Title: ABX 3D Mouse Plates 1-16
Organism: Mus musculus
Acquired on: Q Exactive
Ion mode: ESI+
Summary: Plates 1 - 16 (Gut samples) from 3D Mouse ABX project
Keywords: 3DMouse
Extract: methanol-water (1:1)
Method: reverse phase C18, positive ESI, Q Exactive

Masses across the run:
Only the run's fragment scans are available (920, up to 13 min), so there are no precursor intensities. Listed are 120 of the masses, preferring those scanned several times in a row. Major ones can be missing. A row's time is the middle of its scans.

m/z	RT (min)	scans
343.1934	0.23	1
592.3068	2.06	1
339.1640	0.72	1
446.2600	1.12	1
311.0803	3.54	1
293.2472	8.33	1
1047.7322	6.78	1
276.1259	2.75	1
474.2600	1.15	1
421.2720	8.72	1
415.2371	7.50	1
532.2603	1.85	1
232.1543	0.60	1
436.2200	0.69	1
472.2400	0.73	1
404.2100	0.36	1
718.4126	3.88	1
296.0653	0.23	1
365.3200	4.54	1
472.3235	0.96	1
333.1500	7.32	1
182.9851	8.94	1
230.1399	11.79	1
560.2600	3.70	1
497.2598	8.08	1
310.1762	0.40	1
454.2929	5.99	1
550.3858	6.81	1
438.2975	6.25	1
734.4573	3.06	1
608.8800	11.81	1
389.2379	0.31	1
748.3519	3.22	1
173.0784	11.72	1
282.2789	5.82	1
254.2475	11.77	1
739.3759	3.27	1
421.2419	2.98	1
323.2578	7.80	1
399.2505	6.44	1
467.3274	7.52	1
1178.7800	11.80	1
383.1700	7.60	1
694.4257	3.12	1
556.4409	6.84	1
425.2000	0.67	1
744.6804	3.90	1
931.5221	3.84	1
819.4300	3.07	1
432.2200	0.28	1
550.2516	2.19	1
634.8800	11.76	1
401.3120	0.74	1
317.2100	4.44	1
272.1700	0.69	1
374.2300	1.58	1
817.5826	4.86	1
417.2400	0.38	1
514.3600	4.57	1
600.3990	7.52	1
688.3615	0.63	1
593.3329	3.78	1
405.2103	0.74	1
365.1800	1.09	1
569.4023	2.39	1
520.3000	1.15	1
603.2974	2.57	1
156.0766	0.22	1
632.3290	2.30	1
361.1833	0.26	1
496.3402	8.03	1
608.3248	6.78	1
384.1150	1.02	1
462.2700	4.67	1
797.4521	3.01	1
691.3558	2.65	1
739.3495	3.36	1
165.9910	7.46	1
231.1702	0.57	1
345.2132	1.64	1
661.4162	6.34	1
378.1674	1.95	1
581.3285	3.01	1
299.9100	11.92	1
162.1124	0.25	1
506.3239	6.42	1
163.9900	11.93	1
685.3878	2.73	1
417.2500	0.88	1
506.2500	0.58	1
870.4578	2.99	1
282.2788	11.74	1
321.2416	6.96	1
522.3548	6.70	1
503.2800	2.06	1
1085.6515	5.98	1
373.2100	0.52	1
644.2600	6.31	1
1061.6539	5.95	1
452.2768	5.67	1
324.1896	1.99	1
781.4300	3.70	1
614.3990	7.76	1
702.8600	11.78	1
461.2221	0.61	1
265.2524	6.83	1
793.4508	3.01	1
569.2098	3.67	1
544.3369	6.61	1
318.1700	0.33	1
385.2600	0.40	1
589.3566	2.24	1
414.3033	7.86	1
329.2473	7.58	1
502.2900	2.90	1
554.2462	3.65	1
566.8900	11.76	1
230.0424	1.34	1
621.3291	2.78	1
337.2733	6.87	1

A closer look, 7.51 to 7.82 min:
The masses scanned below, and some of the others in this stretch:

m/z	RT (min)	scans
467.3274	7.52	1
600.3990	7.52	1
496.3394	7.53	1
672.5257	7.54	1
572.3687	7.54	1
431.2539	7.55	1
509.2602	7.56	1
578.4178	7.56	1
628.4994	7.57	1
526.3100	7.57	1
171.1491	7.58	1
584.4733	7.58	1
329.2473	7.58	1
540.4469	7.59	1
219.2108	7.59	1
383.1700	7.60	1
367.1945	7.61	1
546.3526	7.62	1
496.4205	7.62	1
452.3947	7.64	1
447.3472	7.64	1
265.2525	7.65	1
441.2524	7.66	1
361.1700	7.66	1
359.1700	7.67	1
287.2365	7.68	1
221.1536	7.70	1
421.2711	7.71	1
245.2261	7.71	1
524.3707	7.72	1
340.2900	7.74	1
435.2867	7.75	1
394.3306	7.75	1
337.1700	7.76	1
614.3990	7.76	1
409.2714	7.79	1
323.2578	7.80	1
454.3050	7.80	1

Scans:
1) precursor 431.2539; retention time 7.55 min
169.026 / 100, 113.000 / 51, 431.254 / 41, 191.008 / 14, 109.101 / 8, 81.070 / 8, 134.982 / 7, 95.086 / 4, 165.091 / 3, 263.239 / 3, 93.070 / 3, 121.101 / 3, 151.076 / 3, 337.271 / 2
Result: Best ion formula, uncertain: C20H41NaO6P+.
Fragment ions:
  81.070 C6H9+
  95.086 C7H11+
  109.101 C8H13+
  134.982 CH5NaO4P+
  191.008 C4H9NaO5P+
  431.254 C20H41NaO6P+ precursor
Ranked candidates for C20H41O6P [M+Na]+:
  CCCCCCCCCCCCCCCC1OCC(COP(=O)(O)OC)O1 (in silico) (0.17)
  not listed (0.83)

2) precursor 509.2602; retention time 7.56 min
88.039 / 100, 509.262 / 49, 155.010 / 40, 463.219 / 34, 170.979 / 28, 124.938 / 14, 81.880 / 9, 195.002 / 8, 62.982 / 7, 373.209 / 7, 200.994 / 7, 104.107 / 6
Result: Losses from the precursor: C2H6O to 463.219. Small ions: 104.107 C5H14NO+, 88.039 C3H6NO2+. Formula: undetermined. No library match.

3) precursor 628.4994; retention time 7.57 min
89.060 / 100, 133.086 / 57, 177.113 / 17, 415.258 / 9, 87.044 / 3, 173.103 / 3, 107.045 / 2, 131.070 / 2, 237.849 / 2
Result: [M+NH4]+ of C32H66O10; a weak lead is CCCCCCCCCCCCCCOCCOCCOCCOCCOCCOCCOCCOCCOCCO or something close to it.
Fragment ions:
  89.060 C4H9O2+
  133.086 C6H13O3+
  177.113 C8H17O4+

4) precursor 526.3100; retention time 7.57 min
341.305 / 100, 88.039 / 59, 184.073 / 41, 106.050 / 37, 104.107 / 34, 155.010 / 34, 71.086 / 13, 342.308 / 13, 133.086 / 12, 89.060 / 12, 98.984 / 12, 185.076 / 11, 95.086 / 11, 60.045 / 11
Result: Small ions: 133.086 C6H13O3+, 106.050 C3H8NO3+, 104.107 C5H14NO+, 95.086 C7H11+, 89.060 C4H9O2+, 88.039 C3H6NO2+, 71.086 C5H11+, 60.045 C2H6NO+. Formula: undetermined. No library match.

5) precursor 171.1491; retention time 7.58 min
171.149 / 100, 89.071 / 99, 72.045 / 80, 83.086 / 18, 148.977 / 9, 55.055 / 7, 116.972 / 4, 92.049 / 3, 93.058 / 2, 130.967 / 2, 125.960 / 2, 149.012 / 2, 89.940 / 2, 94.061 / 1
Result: C9H19N2O+; most likely C9H18N2O as [M+H]+. No structure assigned.
Fragment ions:
  55.055 C4H7+
  72.045 C3H6NO+ (C6H13N lost)
  83.086 C6H11+ (C3H8N2O lost)
  89.071 C3H9N2O+ (C6H10 lost)
  171.149 C9H19N2O+ precursor
Ranked candidates for C9H18N2O [M+H]+:
  3-Cyclohexyl-1,1-dimethylurea, CN(C)C(=O)NC1CCCCC1 (0.28)
  not listed (0.72)

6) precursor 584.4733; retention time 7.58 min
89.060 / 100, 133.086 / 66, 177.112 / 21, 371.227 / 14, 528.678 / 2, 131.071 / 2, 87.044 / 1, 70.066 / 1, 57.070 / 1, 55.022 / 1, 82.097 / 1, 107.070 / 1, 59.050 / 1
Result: [M+NH4]+ of C30H62O9; a weak lead is CCCCCCCCCCCCCCOCCOCCOCCOCCOCCOCCOCCOCCO or something close to it.
Fragment ions:
  89.060 C4H9O2+
  133.086 C6H13O3+
  177.112 C8H17O4+
  371.227 C16H35O9+

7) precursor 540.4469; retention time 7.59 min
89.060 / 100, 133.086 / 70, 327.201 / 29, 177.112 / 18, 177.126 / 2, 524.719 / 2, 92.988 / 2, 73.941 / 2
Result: [M+NH4]+ of C28H58O8; a weak lead is CCCCCCCCCCCCCCOCCOCCOCCOCCOCCOCCOCCO or something close to it.
Fragment ions:
  327.201 C14H31O8+

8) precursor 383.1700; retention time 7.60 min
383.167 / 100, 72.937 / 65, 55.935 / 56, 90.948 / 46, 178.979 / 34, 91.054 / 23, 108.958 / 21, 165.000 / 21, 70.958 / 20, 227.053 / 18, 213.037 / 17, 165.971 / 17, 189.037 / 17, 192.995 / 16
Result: Probably not a sample metabolite as such: iron adduct ion, FeC13H33N3O6+.

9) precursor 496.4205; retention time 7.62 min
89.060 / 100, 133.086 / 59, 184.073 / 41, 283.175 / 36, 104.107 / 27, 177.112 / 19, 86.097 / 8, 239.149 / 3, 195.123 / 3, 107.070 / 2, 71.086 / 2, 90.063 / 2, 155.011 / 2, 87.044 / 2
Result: Small ions: 133.086 C6H13O3+, 104.107 C5H14NO+, 89.060 C4H9O2+, 86.097 C5H12N+. Formula: undetermined. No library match.

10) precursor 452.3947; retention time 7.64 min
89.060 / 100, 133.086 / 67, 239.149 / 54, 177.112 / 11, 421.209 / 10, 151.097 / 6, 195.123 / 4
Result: [M+NH4]+ of C24H50O6; probably CCCCCCCCCCCCCCOCCOCCOCCOCCOCCO or a near isomer.
Fragment ions:
  151.097 C6H15O4+
  239.149 C10H23O6+

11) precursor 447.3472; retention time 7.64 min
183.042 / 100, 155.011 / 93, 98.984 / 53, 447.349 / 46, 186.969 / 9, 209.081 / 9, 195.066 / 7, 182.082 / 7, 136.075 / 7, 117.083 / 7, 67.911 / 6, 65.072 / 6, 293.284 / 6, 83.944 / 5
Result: Best ion formula, uncertain: C28H47O4+. A better scan would help confirm this. Much of the strong signal is not assigned to this ion.

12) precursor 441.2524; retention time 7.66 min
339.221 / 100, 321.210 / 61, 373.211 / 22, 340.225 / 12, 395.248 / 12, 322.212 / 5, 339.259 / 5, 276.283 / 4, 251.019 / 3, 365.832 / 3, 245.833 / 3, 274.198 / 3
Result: Losses from the precursor: CH2O2 to 395.248. Tentative formulas, best first: C20H43O6P2+ 0.38. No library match.

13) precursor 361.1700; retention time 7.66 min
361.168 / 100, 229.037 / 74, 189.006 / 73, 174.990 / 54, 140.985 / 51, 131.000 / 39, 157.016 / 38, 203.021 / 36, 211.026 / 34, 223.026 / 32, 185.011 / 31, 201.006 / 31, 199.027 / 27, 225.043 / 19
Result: Probably not a sample metabolite as such: nickel adduct ion, NiC17H35O2S+.

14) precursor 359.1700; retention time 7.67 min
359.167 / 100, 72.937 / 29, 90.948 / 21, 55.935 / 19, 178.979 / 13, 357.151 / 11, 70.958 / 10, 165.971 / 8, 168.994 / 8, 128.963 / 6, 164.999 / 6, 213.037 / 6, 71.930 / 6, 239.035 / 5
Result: Probably not a sample metabolite as such: iron adduct ion, FeC17H35O2S+.

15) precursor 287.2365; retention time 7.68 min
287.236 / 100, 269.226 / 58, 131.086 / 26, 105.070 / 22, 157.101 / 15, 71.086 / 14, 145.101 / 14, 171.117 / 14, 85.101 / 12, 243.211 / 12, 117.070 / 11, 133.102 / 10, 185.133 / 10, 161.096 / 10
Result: C20H31O+; most likely C20H32O2 as [M+H-H2O]+. No structure assigned.
Fragment ions:
  71.086 C5H11+
  85.101 C6H13+
  105.070 C8H9+
  117.070 C9H9+
  131.086 C10H11+
  133.102 C10H13+
  145.101 C11H13+
  157.101 C12H13+
  161.096 C11H13O+
  171.117 C13H15+
  185.133 C14H17+
  243.211 C18H27+ (C2H4O lost)
  269.226 C20H29+ (H2O lost)
  287.236 C20H31O+ precursor

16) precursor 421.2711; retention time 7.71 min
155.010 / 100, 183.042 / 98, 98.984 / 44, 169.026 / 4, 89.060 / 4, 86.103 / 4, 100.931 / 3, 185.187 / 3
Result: Best ion formula, uncertain: C21H42O6P+.
Fragment ions:
  98.984 H4O4P+
  155.010 C3H8O5P+
  183.042 C5H12O5P+

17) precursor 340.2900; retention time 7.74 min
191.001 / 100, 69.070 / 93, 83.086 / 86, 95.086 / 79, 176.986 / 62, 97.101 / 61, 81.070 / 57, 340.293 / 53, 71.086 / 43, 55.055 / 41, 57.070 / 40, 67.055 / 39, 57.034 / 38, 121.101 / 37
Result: Small ions: 121.101 C9H13+, 97.101 C7H13+, 95.086 C7H11+, 83.086 C6H11+, 81.070 C6H9+, 71.086 C5H11+, 69.070 C5H9+, 67.055 C5H7+, 57.070 C4H9+, 57.034 C3H5O+, 55.055 C4H7+. Formula: undetermined. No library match.

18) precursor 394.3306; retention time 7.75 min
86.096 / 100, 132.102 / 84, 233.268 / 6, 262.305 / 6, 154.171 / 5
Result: Tentatively the lipid FA 18:2 amide of norleucine (C24H43NO3, [M+H]+).
Fragment ions:
  86.096 C5H12N+
  132.102 C6H14NO2+

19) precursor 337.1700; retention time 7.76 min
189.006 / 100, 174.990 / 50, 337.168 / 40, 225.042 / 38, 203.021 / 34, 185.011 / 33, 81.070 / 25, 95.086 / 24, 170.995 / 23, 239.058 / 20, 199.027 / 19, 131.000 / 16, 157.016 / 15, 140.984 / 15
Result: Probably not a sample metabolite as such: nickel adduct ion, NiC15H35O2S+.

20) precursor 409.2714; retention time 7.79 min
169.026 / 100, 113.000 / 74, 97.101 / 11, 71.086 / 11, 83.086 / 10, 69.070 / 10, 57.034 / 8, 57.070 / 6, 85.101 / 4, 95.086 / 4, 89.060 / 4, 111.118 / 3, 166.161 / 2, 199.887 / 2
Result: C20H42O6P+; most likely C20H41O6P as [M+H]+. No structure assigned.
Fragment ions:
  57.034 C3H5O+
  57.070 C4H9+
  69.070 C5H9+
  71.086 C5H11+
  83.086 C6H11+
  85.101 C6H13+
  89.060 C4H9O2+
  95.086 C7H11+
  97.101 C7H13+
  113.000 CH6O4P+
  169.026 C4H10O5P+
Ranked candidates for C20H41O6P [M+H]+:
  CCCCCCCCCCCCCCCC1OCC(COP(=O)(O)OC)O1 (in silico) (0.19)
  not listed (0.81)

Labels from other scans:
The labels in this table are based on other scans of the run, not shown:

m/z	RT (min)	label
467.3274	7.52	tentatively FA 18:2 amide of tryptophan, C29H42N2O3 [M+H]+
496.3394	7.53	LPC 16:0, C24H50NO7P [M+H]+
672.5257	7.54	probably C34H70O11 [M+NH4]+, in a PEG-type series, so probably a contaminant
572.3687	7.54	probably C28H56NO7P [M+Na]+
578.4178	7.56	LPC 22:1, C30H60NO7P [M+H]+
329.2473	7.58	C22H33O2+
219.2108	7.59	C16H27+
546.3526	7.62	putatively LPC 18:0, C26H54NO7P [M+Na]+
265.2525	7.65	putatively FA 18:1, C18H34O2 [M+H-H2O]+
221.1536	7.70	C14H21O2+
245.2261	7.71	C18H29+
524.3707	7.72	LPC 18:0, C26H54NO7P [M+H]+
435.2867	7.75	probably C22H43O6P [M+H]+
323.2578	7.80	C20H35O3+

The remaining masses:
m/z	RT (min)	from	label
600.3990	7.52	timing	probably [M+Na]+ of the molecule that gives 578.4178 (LPC 22:1)
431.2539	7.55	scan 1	tentatively C20H41NaO6P+
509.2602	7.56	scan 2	no label
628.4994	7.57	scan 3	tentatively CCCCCCCCCCCCCCOCCOCCOCCOCCOCCOCCOCCOCCOCCO or an isomer, C32H66O10 [M+NH4]+, usually a lab contaminant
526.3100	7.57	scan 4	no label
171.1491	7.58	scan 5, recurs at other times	probably C9H18N2O [M+H]+ (perhaps background, or a peak's tail)
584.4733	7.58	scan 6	tentatively CCCCCCCCCCCCCCOCCOCCOCCOCCOCCOCCOCCOCCO or an isomer, C30H62O9 [M+NH4]+, usually a lab contaminant
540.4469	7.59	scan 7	tentatively CCCCCCCCCCCCCCOCCOCCOCCOCCOCCOCCOCCO or an isomer, C28H58O8 [M+NH4]+, usually a lab contaminant
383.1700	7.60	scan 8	probably an iron adduct ion
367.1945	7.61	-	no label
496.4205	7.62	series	likely an ethoxylated polymer, in a series 44.026 Da apart in neutral mass
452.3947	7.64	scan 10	likely CCCCCCCCCCCCCCOCCOCCOCCOCCOCCO or an isomer, C24H50O6 [M+NH4]+, usually a lab contaminant
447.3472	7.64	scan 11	tentatively C28H47O4+ (the spectrum may be mixed)
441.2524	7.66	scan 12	no label
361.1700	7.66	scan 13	probably a nickel adduct ion
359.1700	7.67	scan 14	probably an iron adduct ion
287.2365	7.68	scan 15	probably C20H32O2 [M+H-H2O]+
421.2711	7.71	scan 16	tentatively C21H42O6P+
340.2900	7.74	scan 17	no label
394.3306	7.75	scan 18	tentatively FA 18:2 amide of norleucine, C24H43NO3 [M+H]+
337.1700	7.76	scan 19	probably a nickel adduct ion
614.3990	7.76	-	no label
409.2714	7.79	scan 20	probably C20H41O6P [M+H]+
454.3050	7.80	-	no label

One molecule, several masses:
- At 7.56 min, 2 masses probably come from one molecule, LPC 22:1 (C30H60NO7P): 578.4178 [M+H]+ and 600.3990 [M+Na]+.